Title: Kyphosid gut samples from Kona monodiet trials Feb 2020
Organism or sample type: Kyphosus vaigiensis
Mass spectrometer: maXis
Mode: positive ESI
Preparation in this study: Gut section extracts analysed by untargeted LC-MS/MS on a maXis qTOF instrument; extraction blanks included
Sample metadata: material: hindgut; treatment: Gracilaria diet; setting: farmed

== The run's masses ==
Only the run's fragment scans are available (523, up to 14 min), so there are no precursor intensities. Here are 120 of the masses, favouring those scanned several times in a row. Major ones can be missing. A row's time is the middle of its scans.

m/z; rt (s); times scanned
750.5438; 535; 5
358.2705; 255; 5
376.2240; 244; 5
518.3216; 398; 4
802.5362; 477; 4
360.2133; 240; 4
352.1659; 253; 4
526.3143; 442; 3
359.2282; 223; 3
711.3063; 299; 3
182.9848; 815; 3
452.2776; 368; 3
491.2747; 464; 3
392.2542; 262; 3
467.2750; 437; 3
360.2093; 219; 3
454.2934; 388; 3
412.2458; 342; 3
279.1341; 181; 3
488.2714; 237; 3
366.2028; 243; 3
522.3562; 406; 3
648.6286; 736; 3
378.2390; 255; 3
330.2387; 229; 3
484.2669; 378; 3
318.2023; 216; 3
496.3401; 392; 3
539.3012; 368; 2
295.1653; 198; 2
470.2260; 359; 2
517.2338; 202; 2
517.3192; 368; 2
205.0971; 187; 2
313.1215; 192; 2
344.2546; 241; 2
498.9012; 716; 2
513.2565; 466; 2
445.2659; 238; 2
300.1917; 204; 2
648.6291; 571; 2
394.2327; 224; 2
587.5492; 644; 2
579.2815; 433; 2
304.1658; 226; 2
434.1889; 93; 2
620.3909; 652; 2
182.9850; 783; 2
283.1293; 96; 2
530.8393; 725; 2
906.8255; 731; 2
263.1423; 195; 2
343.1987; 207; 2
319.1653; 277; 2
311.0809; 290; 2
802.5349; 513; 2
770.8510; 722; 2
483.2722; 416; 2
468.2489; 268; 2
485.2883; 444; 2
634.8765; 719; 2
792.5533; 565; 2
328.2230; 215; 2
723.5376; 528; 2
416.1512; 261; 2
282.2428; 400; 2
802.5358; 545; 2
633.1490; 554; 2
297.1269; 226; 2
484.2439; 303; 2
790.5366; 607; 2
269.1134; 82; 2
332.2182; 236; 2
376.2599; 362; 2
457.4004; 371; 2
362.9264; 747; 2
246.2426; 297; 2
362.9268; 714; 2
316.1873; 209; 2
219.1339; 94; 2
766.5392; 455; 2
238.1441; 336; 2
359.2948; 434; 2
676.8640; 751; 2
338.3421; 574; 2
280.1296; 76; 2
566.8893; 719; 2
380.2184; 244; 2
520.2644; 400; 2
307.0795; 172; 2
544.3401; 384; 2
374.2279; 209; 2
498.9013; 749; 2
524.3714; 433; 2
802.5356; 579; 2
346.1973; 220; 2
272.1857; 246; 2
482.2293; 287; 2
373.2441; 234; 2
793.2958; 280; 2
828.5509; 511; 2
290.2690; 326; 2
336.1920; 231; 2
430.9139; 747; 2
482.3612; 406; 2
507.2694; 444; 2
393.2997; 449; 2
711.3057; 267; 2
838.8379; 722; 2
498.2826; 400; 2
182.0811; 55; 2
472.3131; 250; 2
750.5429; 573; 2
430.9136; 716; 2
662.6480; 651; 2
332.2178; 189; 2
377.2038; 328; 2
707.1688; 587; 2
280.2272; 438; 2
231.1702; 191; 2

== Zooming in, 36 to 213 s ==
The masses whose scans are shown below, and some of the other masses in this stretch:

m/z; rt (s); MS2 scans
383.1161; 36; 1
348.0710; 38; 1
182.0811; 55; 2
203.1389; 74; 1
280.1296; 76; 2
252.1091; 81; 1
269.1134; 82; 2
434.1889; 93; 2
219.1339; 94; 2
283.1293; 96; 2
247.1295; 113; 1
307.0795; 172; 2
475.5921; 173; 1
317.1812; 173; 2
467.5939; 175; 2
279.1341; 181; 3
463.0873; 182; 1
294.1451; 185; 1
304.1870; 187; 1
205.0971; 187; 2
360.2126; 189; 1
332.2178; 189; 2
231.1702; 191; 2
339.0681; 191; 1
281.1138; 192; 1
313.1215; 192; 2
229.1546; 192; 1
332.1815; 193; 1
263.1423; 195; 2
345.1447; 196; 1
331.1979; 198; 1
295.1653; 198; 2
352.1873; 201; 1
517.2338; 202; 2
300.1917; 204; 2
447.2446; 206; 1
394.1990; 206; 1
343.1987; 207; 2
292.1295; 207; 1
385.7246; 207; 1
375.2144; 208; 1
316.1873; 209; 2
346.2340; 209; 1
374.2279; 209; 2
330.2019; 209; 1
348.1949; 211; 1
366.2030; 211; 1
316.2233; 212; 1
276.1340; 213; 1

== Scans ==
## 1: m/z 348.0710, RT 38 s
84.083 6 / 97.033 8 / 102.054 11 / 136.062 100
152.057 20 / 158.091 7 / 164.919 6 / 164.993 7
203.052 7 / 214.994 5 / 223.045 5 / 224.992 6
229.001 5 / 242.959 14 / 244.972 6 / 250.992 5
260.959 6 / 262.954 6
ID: Tentatively adenosine 5'-monophosphate, Nc1ncnc2c1ncn2C1OC(COP(=O)(O)O)C(O)C1O or a related isomer (C10H14N5O7P, [M+H]+). Confidence 0.58.
Assigned peaks:
  m/z 102.054 C4H8NO2+
  m/z 136.062 C5H6N5+
  m/z 152.057 C5H6N5O+ (C5H9O6P lost)
  m/z 158.091 C6H12N3O2+ (C4H3N2O5P lost)
  m/z 224.992 C4H6N2O7P+ (C6H9N3 lost)
  m/z 229.001 C7H6N2O5P+ (C3H9N3O2 lost)

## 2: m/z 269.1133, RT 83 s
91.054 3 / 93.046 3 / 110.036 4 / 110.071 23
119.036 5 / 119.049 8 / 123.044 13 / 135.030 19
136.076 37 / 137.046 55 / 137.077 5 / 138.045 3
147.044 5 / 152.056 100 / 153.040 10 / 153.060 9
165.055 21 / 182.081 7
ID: Tentatively Ser-Tyr, NC(CO)C(=O)NC(Cc1ccc(O)cc1)C(=O)O or a related isomer (C12H16N2O5, [M+H]+). A better scan would help confirm this. Confidence 0.52.
Assigned peaks:
  m/z 119.049 C8H7O+ (C4H10N2O4 lost)
  m/z 123.044 C7H7O2+ (C5H10N2O3 lost)
  m/z 136.076 C8H10NO+ (C4H7NO4 lost)
  m/z 147.044 C9H7O2+ (C3H10N2O3 lost)
  m/z 152.056 C4H10NO5+ (C8H7N lost)
  m/z 165.055 C9H9O3+ (C3H8N2O2 lost)
  m/z 182.081 C9H12NO3+ (C3H5NO2 lost)

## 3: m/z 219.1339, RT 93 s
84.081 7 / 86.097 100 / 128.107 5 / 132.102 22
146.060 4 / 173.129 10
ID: Likely formula C9H18N2O4 ([M+H]+, ion C9H19N2O4+). Confidence 0.98.
Assigned peaks:
  m/z 84.081 C5H10N+ (C4H9NO4 lost)
  m/z 86.097 C5H12N+ (C4H7NO4 lost)
  m/z 128.107 C7H14NO+ (C2H5NO3 lost)
  m/z 132.102 C6H14NO2+ (C3H5NO2 lost)
  m/z 173.129 C8H17N2O2+ (CH2O2 lost)

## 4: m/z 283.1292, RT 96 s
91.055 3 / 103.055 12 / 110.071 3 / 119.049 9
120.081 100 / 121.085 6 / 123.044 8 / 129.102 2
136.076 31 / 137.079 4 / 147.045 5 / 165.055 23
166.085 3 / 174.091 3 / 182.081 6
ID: Likely formula C13H18N2O5 ([M+H]+, ion C13H19N2O5+). Confidence 0.96.
Chance of each structure for C13H18N2O5 [M+H]+:
  Thr-Tyr, CC(O)C(N)C(=O)NC(Cc1ccc(O)cc1)C(=O)O 11%
  not listed 89%
Assigned peaks:
  m/z 103.055 C8H7+ (C5H12N2O5 lost)
  m/z 119.049 C8H7O+ (C5H12N2O4 lost)
  m/z 120.081 C8H10N+ (C5H9NO5 lost)
  m/z 123.044 C7H7O2+ (C6H12N2O3 lost)
  m/z 136.076 C8H10NO+ (C5H9NO4 lost)
  m/z 165.055 C9H9O3+ (C4H10N2O2 lost)
  m/z 182.081 C9H12NO3+ (C4H7NO2 lost)

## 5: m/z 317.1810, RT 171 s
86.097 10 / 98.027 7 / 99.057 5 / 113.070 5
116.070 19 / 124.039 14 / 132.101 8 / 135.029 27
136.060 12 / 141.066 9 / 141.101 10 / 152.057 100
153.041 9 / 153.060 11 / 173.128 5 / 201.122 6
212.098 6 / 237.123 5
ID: Low-mass fragments fit 141.066 C6H9N2O2+, 86.097 C5H12N+.

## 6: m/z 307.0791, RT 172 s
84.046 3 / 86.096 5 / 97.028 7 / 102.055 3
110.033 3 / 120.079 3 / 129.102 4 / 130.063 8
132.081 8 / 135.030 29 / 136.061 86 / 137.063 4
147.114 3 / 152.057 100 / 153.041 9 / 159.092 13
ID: Low-mass fragments fit 159.092 C10H11N2+, 132.081 C9H10N+, 97.028 C5H5O2+. Candidate ion formulas, none certain: C11H11N6O5+, score 0.14.

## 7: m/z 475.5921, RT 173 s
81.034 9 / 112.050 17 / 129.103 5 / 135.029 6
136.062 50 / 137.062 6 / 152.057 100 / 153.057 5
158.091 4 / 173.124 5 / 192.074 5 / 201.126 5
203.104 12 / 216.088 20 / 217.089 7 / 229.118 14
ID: Low-mass fragments fit 136.062 C5H6N5+, 112.050 C4H6N3O+, 81.034 C5H5O+. Possible markers: 136.062 (protonated adenine).

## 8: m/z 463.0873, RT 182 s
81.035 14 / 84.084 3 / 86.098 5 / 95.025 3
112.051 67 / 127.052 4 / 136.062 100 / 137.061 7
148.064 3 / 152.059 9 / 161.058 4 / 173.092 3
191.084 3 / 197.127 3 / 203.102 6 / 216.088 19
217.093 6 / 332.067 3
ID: Low-mass fragments fit 136.062 C5H6N5+, 112.051 C4H6N3O+. Possible markers: 136.062 (protonated adenine).

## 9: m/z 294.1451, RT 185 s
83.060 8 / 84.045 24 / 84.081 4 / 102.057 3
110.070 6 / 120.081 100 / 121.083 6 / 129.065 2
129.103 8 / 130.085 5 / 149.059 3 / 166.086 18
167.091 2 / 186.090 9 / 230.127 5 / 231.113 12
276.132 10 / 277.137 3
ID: [M+H]+ of C14H19N3O4; probably Gln-Phe, NC(=O)CCC(N)C(=O)NC(Cc1ccccc1)C(=O)O or a near isomer. Confidence 0.74.
Assigned peaks:
  m/z 83.060 C4H7N2+
  m/z 84.045 C4H6NO+
  m/z 84.081 C5H10N+
  m/z 120.081 C8H10N+ (C6H10N2O4 lost)
  m/z 166.086 C9H12NO2+ (C5H8N2O2 lost)
  m/z 231.113 C13H15N2O2+ (CH5NO2 lost)

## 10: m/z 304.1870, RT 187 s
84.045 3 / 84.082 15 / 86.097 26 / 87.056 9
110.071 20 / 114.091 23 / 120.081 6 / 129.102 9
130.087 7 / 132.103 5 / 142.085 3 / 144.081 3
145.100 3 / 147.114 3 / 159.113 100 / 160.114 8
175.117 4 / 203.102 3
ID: Likely formula C13H25N3O5 ([M+H]+, ion C13H26N3O5+). A better scan would help confirm this. Confidence 0.85.
Chance of each structure for C13H25N3O5 [M+H]+:
  Thr-Ala-Leu, CC(C)CC(NC(=O)C(C)NC(=O)C(N)C(C)O)C(=O)O 8%
  Thr-Ala-Ile, CCC(C)C(NC(=O)C(C)NC(=O)C(N)C(C)O)C(=O)O 8%
  not listed 84%
Assigned peaks:
  m/z 86.097 C5H12N+
  m/z 110.071 C5H8N3+ (C8H18O5 lost)
  m/z 114.091 C6H12NO+ (C7H14N2O4 lost)
  m/z 120.081 C8H10N+
  m/z 129.102 C6H13N2O+ (C7H13NO4 lost)
  m/z 159.113 C7H15N2O2+ (C6H11NO3 lost)

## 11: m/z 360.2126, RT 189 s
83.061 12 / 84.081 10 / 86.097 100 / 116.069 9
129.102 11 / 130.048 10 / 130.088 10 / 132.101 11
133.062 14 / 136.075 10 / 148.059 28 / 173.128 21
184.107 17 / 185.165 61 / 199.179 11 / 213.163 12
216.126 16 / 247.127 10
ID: Tentatively Leu-Val-Glu, CC(C)CC(N)C(=O)NC(C(=O)NC(CCC(=O)O)C(=O)O)C(C)C or a related isomer (C16H29N3O6, [M+H]+). Confidence 0.51.
Chance of each structure for C16H29N3O6 [M+H]+:
  Leu-Val-Glu, CC(C)CC(N)C(=O)NC(C(=O)NC(CCC(=O)O)C(=O)O)C(C)C 7%
  Ile-Val-Glu, CCC(C)C(N)C(=O)NC(C(=O)NC(CCC(=O)O)C(=O)O)C(C)C 6%
  not listed 87%
Assigned peaks:
  m/z 83.061 C4H7N2+
  m/z 84.081 C5H10N+
  m/z 86.097 C5H12N+
  m/z 129.102 C6H13N2O+
  m/z 132.101 C6H14NO2+
  m/z 133.062 C7H7N3+•
  m/z 136.075 C8H10NO+
  m/z 148.059 C5H10NO4+
  m/z 173.128 C8H17N2O2+ (C8H13NO4 lost)
  m/z 184.107 C8H14N3O2+ (C8H16O4 lost)
  m/z 185.165 C10H21N2O+ (C6H9NO5 lost)
  m/z 216.126 C13H16N2O+•

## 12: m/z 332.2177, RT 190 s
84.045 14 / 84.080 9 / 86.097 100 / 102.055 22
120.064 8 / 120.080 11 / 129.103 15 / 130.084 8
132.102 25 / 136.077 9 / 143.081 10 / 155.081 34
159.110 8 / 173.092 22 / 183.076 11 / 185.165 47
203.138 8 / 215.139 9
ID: Ion formula probably C15H30N3O5+. Confidence 0.84.
Chance of each structure for C15H29N3O5 [M+H]+:
  Marimastat, CNC(=O)C(NC(=O)C(CC(C)C)C(O)C(=O)NO)C(C)(C)C 23%
  Ile-Ser-Ile, CCC(C)C(N)C(=O)NC(CO)C(=O)NC(C(=O)O)C(C)CC 7%
  Leu-Val-Thr, CC(C)CC(N)C(=O)NC(C(=O)NC(C(=O)O)C(C)O)C(C)C 7%
  Val-Ile-Thr, CCC(C)C(NC(=O)C(N)C(C)C)C(=O)NC(C(=O)O)C(C)O 5%
  not listed 58%
Assigned peaks:
  m/z 84.045 C4H6NO+
  m/z 84.080 C5H10N+
  m/z 86.097 C5H12N+
  m/z 102.055 C4H8NO2+
  m/z 129.103 C6H13N2O+
  m/z 132.102 C6H14NO2+
  m/z 143.081 C6H11N2O2+ (C9H19NO3 lost)
  m/z 155.081 C7H11N2O2+ (C8H19NO3 lost)
  m/z 173.092 C7H13N2O3+ (C8H17NO2 lost)
  m/z 185.165 C10H21N2O+ (C5H9NO4 lost)
  m/z 215.139 C10H19N2O3+ (C5H11NO2 lost)

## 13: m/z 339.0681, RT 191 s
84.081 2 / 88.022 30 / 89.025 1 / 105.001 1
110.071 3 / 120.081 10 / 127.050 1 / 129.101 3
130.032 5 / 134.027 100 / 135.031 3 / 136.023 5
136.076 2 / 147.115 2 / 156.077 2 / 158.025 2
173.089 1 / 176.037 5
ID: Low-mass fragments fit 120.081 C8H10N+. Candidate ion formulas, none certain: C14H16ClN4O2S+, score 0.41.

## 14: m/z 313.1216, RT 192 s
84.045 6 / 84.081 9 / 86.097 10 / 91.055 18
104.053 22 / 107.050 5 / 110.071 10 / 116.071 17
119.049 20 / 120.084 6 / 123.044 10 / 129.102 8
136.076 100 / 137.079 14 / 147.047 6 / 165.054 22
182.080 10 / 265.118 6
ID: [M+H]+ of C14H20N2O4S; probably Methionyl-tyrosine, CSCCC(N)C(=O)NC(Cc1ccc(O)cc1)C(=O)O or a near isomer. Confidence 0.75.
Assigned peaks:
  m/z 84.045 C4H6NO+
  m/z 84.081 C5H10N+
  m/z 86.097 C5H12N+
  m/z 91.055 C7H7+
  m/z 104.053 C4H10NS+
  m/z 107.050 C7H7O+
  m/z 116.071 C5H10NO2+ (C9H11NO2S lost)
  m/z 119.049 C8H7O+ (C6H14N2O3S lost)
  m/z 120.084 C5H14NS+ (C9H7NO4 lost)
  m/z 123.044 C7H7O2+ (C7H14N2O2S lost)
  m/z 129.102 C6H13N2O+ (C8H8O3S lost)
  m/z 136.076 C8H10NO+ (C6H11NO3S lost)
  m/z 147.047 C6H11O2S+ (C8H10N2O2 lost)
  m/z 165.054 C9H9O3+ (C5H12N2OS lost)
  m/z 182.080 C9H12NO3+ (C5H9NOS lost)
  m/z 265.118 C13H17N2O4+ (CH4S lost)

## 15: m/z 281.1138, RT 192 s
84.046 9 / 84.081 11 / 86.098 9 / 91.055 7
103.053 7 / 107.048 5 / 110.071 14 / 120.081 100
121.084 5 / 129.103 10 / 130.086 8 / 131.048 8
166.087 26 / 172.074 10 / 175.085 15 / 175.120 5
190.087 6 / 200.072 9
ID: Likely formula C13H16N2O5 ([M+H]+, ion C13H17N2O5+). A better scan would help confirm this. Confidence 0.83.
Chance of each structure for C13H16N2O5 [M+H]+:
  beta-aspartyl-phenylalanine, NC(CC(=O)NC(Cc1ccccc1)C(=O)O)C(=O)O 43%
  Asp-Phe, NC(CC(=O)O)C(=O)NC(Cc1ccccc1)C(=O)O 5%
  not listed 52%
Assigned peaks:
  m/z 84.081 C5H10N+ (C8H7NO5 lost)
  m/z 107.048 C7H7O+ (C6H10N2O4 lost)
  m/z 120.081 C8H10N+ (C5H7NO5 lost)
  m/z 129.103 C6H13N2O+ (C7H4O4 lost)
  m/z 130.086 C6H12NO2+ (C7H5NO3 lost)
  m/z 190.087 C11H12NO2+ (C2H5NO3 lost)

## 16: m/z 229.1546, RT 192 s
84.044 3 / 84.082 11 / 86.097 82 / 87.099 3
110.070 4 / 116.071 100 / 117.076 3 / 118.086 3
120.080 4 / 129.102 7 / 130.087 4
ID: Tentatively H-Ile-Pro-OH, CCC(C)C(N)C(=O)N1CCCC1C(=O)O or a related isomer (C11H20N2O3, [M+H]+). Confidence 0.51. Class: Carboxylic acids and derivatives.
Chance of each structure for C11H20N2O3 [M+H]+:
  H-Ile-Pro-OH, CCC(C)C(N)C(=O)N1CCCC1C(=O)O 18%
  Leucylproline, CC(C)CC(N)C(=O)N1CCCC1C(=O)O 14%
  not listed 68%
Assigned peaks:
  m/z 84.082 C5H10N+ (C6H11NO3 lost)
  m/z 86.097 C5H12N+ (C6H9NO3 lost)
  m/z 116.071 C5H10NO2+ (C6H11NO lost)
  m/z 120.080 C8H10N+
  m/z 129.102 C6H13N2O+ (C5H8O2 lost)

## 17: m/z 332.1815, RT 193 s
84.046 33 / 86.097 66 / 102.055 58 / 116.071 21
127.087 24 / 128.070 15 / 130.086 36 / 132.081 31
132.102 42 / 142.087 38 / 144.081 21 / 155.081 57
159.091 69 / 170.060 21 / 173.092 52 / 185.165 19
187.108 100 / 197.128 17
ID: Likely formula C14H25N3O6 ([M+H]+, ion C14H26N3O6+). Confidence 0.97.
Chance of each structure for C14H25N3O6 [M+H]+:
  Glu-Ala-Ile, CCC(C)C(NC(=O)C(C)NC(=O)C(N)CCC(=O)O)C(=O)O 8%
  Glu-Ala-Leu, CC(C)CC(NC(=O)C(C)NC(=O)C(N)CCC(=O)O)C(=O)O 3%
  not listed 89%
Assigned peaks:
  m/z 86.097 C5H12N+
  m/z 102.055 C4H8NO2+
  m/z 116.071 C5H10NO2+
  m/z 127.087 C6H11N2O+
  m/z 128.070 C6H10NO2+
  m/z 130.086 C6H12NO2+
  m/z 132.081 C9H10N+
  m/z 132.102 C6H14NO2+
  m/z 142.087 C7H12NO2+ (C7H14N2O4 lost)
  m/z 144.081 C10H10N+
  m/z 155.081 C7H11N2O2+ (C7H15NO4 lost)
  m/z 159.091 C10H11N2+
  m/z 170.060 C11H8NO+
  m/z 173.092 C7H13N2O3+ (C7H13NO3 lost)
  m/z 185.165 C10H21N2O+ (C4H5NO5 lost)
  m/z 187.108 C8H15N2O3+ (C6H11NO3 lost)
  m/z 197.128 C10H17N2O2+ (C4H9NO4 lost)

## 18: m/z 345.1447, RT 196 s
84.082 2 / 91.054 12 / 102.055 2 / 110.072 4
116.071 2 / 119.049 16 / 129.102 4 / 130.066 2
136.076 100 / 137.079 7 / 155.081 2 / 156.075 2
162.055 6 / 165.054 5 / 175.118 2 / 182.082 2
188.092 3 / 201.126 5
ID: Level 3: C18H20N2O5 | [M+H]+ | Tyr-Tyr or isomer | NC(Cc1ccc(O)cc1)C(=O)NC(Cc1ccc(O)cc1)C(=O)O.
Assigned peaks:
  m/z 91.054 C7H7+
  m/z 119.049 C8H7O+
  m/z 136.076 C8H10NO+
  m/z 162.055 C9H8NO2+ (C9H13NO3 lost)
  m/z 165.054 C9H9O3+ (C9H12N2O2 lost)
  m/z 182.082 C9H12NO3+ (C9H9NO2 lost)

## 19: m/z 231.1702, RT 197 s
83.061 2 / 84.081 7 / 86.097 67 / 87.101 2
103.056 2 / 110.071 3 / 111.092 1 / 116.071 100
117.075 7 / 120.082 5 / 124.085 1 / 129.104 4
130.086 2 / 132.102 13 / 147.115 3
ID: Likely formula C11H22N2O3 ([M+H]+, ion C11H23N2O3+). Confidence 0.96. Class: Carboxylic acids and derivatives.
Assigned peaks:
  m/z 84.081 C5H10N+ (C6H13NO3 lost)
  m/z 86.097 C5H12N+ (C6H11NO3 lost)
  m/z 116.071 C5H10NO2+ (C6H13NO lost)
  m/z 132.102 C6H14NO2+ (C5H9NO lost)

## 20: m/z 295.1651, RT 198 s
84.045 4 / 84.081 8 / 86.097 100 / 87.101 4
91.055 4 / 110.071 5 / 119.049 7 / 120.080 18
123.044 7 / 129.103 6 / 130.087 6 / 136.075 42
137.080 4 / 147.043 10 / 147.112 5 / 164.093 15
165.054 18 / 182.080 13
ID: Tentatively H-Leu-Tyr-OH, CC(C)CC(N)C(=O)NC(Cc1ccc(O)cc1)C(=O)O or a related isomer (C15H22N2O4, [M+H]+). Confidence 0.56.
Assigned peaks:
  m/z 84.081 C5H10N+
  m/z 86.097 C5H12N+
  m/z 91.055 C7H7+
  m/z 119.049 C8H7O+ (C7H16N2O3 lost)
  m/z 120.080 C8H10N+ (C7H13NO4 lost)
  m/z 123.044 C7H7O2+ (C8H16N2O2 lost)
  m/z 129.103 C6H13N2O+ (C9H10O3 lost)
  m/z 136.075 C8H10NO+ (C7H13NO3 lost)
  m/z 147.043 C9H7O2+ (C6H16N2O2 lost)
  m/z 147.112 C6H15N2O2+ (C9H8O2 lost)
  m/z 165.054 C9H9O3+ (C6H14N2O lost)

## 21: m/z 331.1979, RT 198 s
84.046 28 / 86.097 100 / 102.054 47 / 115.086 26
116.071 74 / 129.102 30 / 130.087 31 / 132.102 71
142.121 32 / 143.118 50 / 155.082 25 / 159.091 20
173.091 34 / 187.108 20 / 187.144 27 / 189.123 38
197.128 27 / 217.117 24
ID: Ion formula probably C14H27N4O5+. Confidence 0.52.
Chance of each structure for C14H26N4O5 [M+H]+:
  Ala-Gln-Ile, CCC(C)C(NC(=O)C(CCC(N)=O)NC(=O)C(C)N)C(=O)O 14%
  Gln-Ala-Ile, CCC(C)C(NC(=O)C(C)NC(=O)C(N)CCC(N)=O)C(=O)O 4%
  not listed 82%
Assigned peaks:
  m/z 86.097 C5H12N+
  m/z 102.054 C4H8NO2+
  m/z 115.086 C5H11N2O+
  m/z 116.071 C5H10NO2+
  m/z 129.102 C6H13N2O+
  m/z 130.087 C6H12NO2+
  m/z 132.102 C6H14NO2+ (C8H13N3O3 lost)
  m/z 143.118 C7H15N2O+ (C7H12N2O4 lost)
  m/z 155.082 C7H11N2O2+ (C7H16N2O3 lost)
  m/z 159.091 C10H11N2+
  m/z 173.091 C7H13N2O3+ (C7H14N2O2 lost)
  m/z 187.108 C8H15N2O3+ (C6H12N2O2 lost)
  m/z 187.144 C9H19N2O2+ (C5H8N2O3 lost)
  m/z 189.123 C8H17N2O3+ (C6H10N2O2 lost)
  m/z 197.128 C10H17N2O2+ (C4H10N2O3 lost)

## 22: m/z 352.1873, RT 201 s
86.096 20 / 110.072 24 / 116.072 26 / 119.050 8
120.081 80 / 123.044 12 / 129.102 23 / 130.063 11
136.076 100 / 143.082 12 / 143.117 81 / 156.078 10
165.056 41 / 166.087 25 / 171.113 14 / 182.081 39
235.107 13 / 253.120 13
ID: Likely formula C17H25N3O5 ([M+H]+, ion C17H26N3O5+). Confidence 0.96.
Assigned peaks:
  m/z 86.096 C5H12N+
  m/z 110.072 C5H8N3+
  m/z 119.050 C8H7O+
  m/z 120.081 C8H10N+
  m/z 123.044 C7H7O2+
  m/z 129.102 C6H13N2O+
  m/z 136.076 C8H10NO+
  m/z 143.082 C6H11N2O2+
  m/z 166.087 C9H12NO2+ (C8H14N2O3 lost)
  m/z 171.113 C8H15N2O2+ (C9H11NO3 lost)
  m/z 182.081 C9H12NO3+ (C8H14N2O2 lost)
  m/z 235.107 C12H15N2O3+ (C5H11NO2 lost)

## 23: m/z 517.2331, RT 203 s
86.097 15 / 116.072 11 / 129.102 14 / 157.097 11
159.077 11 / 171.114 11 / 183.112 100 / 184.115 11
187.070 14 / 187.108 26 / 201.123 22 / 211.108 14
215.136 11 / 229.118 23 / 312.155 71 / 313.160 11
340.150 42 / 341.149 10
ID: Low-mass fragments fit 86.097 C5H12N+.

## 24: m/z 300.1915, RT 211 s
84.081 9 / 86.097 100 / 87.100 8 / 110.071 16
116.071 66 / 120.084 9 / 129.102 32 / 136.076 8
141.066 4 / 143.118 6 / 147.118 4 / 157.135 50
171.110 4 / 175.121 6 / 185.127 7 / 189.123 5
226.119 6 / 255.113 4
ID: Likely formula C14H25N3O4 ([M+H]+, ion C14H26N3O4+). Confidence 0.96.
Assigned peaks:
  m/z 84.081 C5H10N+
  m/z 86.097 C5H12N+
  m/z 110.071 C5H8N3+ (C9H18O4 lost)
  m/z 116.071 C5H10NO2+ (C9H16N2O2 lost)
  m/z 129.102 C6H13N2O+ (C8H13NO3 lost)
  m/z 136.076 C8H10NO+ (C6H16N2O3 lost)
  m/z 141.066 C6H9N2O2+ (C8H17NO2 lost)
  m/z 143.118 C7H15N2O+ (C7H11NO3 lost)
  m/z 189.123 C8H17N2O3+ (C6H9NO lost)
  m/z 226.119 C10H16N3O3+ (C4H10O lost)

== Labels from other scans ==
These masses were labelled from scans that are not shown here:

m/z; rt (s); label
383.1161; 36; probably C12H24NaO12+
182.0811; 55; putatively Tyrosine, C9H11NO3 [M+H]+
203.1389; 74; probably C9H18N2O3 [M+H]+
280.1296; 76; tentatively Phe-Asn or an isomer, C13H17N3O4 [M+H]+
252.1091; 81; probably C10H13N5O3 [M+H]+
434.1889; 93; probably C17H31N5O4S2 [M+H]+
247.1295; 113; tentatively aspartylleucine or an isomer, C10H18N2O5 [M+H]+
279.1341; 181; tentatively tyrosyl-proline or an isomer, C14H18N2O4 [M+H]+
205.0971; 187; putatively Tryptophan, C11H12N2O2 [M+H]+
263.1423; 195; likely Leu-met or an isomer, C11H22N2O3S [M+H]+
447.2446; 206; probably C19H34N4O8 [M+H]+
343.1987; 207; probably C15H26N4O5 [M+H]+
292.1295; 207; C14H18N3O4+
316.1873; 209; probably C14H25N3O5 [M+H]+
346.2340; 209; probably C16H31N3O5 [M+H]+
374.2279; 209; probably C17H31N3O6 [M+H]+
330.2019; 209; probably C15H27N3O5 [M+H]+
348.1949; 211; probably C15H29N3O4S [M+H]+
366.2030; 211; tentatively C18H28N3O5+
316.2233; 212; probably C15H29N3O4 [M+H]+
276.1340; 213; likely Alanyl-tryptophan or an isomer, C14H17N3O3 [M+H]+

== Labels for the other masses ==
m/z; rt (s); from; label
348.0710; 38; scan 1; tentatively adenosine 5'-monophosphate or an isomer, C10H14N5O7P [M+H]+
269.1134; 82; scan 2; tentatively Ser-Tyr or an isomer, C12H16N2O5 [M+H]+
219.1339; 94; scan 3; probably C9H18N2O4 [M+H]+
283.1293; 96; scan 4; probably C13H18N2O5 [M+H]+
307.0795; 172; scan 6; unlabelled
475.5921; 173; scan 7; unlabelled
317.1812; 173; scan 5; unlabelled
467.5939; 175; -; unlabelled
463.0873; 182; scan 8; unlabelled
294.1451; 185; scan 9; likely Gln-Phe or an isomer, C14H19N3O4 [M+H]+
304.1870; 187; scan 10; probably C13H25N3O5 [M+H]+
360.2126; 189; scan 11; tentatively Leu-Val-Glu or an isomer, C16H29N3O6 [M+H]+
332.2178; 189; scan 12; tentatively C15H30N3O5+
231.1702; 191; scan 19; probably C11H22N2O3 [M+H]+
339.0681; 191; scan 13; unlabelled
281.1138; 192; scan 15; probably C13H16N2O5 [M+H]+
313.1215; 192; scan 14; likely Methionyl-tyrosine or an isomer, C14H20N2O4S [M+H]+
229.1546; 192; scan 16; tentatively H-Ile-Pro-OH or an isomer, C11H20N2O3 [M+H]+
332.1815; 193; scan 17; probably C14H25N3O6 [M+H]+
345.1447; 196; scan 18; tentatively Tyr-Tyr or an isomer, C18H20N2O5 [M+H]+
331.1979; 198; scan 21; tentatively C14H27N4O5+
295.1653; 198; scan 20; tentatively H-Leu-Tyr-OH or an isomer, C15H22N2O4 [M+H]+
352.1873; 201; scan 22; probably C17H25N3O5 [M+H]+
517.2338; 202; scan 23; unlabelled
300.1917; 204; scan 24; probably C14H25N3O4 [M+H]+
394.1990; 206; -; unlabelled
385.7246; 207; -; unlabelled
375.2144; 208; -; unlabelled